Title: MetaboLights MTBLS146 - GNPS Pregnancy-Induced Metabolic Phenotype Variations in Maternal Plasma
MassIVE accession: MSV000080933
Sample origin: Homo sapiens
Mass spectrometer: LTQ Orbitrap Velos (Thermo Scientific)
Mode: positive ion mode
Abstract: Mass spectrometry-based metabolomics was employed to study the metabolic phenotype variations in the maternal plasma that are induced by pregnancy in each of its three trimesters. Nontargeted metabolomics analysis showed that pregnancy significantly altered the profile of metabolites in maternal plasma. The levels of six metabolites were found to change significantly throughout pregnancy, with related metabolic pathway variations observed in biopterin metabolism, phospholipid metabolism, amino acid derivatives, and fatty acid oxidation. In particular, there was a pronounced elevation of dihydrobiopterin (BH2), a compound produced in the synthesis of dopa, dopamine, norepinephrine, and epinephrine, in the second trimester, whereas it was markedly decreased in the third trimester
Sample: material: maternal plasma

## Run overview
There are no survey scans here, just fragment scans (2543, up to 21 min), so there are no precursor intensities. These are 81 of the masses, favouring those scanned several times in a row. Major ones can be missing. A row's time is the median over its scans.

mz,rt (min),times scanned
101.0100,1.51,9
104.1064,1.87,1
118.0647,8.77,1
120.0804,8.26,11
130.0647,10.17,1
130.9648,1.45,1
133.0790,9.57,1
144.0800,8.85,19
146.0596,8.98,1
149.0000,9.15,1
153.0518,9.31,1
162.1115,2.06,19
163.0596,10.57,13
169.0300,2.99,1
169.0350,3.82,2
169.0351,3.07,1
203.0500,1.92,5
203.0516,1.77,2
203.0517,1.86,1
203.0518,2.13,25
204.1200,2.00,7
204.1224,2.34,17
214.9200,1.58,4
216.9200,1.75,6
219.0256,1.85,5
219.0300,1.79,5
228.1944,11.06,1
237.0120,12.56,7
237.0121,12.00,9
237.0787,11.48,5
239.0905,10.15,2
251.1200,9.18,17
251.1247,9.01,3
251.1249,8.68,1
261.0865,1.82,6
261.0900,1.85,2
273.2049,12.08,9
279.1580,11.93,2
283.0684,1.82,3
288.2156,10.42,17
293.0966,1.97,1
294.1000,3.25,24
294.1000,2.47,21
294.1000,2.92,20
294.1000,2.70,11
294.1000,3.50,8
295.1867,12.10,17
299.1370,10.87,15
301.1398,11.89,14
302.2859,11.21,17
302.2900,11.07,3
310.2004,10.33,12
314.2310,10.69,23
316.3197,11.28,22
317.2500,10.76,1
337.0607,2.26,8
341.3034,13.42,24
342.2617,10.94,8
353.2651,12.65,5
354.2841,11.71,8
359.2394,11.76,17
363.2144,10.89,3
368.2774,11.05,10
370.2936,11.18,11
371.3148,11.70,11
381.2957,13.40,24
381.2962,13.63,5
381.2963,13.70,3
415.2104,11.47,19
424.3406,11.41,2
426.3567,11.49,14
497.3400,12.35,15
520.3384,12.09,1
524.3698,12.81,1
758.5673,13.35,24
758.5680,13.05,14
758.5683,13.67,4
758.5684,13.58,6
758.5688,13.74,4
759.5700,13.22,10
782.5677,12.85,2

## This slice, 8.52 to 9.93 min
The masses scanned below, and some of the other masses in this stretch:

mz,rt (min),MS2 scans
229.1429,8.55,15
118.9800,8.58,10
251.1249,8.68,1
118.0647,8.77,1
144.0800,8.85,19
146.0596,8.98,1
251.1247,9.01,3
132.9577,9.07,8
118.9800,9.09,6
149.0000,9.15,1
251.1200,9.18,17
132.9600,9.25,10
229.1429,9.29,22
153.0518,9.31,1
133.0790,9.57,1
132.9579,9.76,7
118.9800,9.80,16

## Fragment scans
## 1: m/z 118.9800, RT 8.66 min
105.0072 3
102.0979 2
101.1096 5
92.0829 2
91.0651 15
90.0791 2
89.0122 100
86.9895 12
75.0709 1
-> Likely inorganic or metal-containing ion. This scan alone may not settle the call. (p = 0.78)

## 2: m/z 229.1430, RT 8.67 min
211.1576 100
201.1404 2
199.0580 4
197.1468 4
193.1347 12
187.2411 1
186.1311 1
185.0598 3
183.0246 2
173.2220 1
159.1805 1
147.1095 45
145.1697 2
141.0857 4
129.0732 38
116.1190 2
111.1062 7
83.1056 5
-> Composition C12H21O4+; not identified further. This scan alone may not settle the call. Much of the strong signal is not assigned to this ion.

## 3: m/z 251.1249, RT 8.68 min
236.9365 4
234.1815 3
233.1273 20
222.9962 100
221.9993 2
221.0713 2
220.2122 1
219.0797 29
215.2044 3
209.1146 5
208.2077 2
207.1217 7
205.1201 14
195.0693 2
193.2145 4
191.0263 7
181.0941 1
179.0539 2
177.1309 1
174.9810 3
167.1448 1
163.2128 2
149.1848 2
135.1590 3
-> Composition C12H20NaO4+; not identified further. Another ion of the same compound would help confirm this. Much of the strong signal is not assigned to this ion.

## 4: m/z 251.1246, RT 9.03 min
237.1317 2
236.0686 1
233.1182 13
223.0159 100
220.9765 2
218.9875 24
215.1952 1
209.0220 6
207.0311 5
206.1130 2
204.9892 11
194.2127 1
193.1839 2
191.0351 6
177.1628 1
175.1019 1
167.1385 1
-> Composition C12H20NaO4+; not identified further. Another ion of the same compound would help confirm this. Much of the strong signal is not assigned to this ion.

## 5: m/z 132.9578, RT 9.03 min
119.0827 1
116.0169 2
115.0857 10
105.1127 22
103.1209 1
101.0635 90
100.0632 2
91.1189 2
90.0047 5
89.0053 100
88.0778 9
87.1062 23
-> Likely inorganic or metal-containing ion. This scan alone may not settle the call. (p = 0.62)

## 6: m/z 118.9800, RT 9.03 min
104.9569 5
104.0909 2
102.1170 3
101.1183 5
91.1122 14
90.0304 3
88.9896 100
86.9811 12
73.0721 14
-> Likely inorganic or metal-containing ion. This scan alone may not settle the call. (p = 0.78)

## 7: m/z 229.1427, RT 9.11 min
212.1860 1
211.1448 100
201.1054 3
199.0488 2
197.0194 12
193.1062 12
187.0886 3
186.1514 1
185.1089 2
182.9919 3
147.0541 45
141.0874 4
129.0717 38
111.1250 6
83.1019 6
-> Ion formula probably C12H21O4+. This scan alone may not settle the call. Much of the strong signal is not assigned to this ion.

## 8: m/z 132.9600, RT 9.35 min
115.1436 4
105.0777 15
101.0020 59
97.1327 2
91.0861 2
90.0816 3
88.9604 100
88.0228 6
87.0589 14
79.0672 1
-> Likely inorganic or metal-containing ion. (p = 0.80)

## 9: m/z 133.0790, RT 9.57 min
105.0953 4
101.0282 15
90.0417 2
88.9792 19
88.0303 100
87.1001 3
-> Ion formula probably C5H13N2S+. This scan alone may not settle the call. Much of the strong signal is not assigned to this ion.

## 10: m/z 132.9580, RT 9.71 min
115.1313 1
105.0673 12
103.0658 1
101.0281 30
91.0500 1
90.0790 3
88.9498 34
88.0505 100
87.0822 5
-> Likely inorganic or metal-containing ion. This scan alone may not settle the call. (p = 0.71)

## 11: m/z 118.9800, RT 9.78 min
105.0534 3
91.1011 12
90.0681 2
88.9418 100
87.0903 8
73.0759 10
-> Likely inorganic or metal-containing ion. This scan alone may not settle the call. (p = 0.78)

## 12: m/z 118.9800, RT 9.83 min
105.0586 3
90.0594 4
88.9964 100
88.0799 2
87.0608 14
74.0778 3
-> Likely inorganic or metal-containing ion. This scan alone may not settle the call. (p = 0.78)

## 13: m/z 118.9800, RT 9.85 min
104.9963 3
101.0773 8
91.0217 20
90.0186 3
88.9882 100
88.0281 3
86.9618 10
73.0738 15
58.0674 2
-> Likely inorganic or metal-containing ion. This scan alone may not settle the call. (p = 0.78)

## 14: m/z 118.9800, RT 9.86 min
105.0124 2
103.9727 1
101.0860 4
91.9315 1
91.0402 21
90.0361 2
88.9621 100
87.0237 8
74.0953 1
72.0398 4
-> Likely inorganic or metal-containing ion. This scan alone may not settle the call. (p = 0.78)

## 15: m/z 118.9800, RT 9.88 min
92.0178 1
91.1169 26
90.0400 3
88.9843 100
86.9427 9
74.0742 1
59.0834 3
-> Likely inorganic or metal-containing ion. This scan alone may not settle the call. (p = 0.78)

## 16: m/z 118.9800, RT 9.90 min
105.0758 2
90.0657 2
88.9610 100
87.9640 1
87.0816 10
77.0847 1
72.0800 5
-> Likely inorganic or metal-containing ion. This scan alone may not settle the call. (p = 0.78)

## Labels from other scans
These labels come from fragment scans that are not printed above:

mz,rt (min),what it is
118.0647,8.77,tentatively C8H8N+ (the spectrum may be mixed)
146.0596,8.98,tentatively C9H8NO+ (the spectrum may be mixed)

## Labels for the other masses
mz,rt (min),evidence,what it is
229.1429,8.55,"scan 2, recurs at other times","probably C12H21O4+ (the spectrum may be mixed) (perhaps background, or a peak's tail)"
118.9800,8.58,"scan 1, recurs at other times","probably an inorganic or metal-containing ion (perhaps background, or a peak's tail)"
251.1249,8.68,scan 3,probably C12H20NaO4+ (the spectrum may be mixed)
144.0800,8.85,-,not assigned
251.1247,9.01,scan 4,probably C12H20NaO4+ (the spectrum may be mixed)
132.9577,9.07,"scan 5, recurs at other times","probably an inorganic or metal-containing ion (perhaps background, or a peak's tail)"
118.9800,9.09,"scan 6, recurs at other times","probably an inorganic or metal-containing ion (perhaps background, or a peak's tail)"
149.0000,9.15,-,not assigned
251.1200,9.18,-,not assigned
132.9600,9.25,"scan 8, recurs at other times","probably an inorganic or metal-containing ion (perhaps background, or a peak's tail)"
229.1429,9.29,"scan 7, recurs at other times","tentatively C12H21O4+ (the spectrum may be mixed) (perhaps background, or a peak's tail)"
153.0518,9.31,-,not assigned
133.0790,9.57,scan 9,tentatively C5H13N2S+ (the spectrum may be mixed)
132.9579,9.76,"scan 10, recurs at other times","probably an inorganic or metal-containing ion (perhaps background, or a peak's tail)"
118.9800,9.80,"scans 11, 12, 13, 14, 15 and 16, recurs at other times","probably an inorganic or metal-containing ion (perhaps background, or a peak's tail)"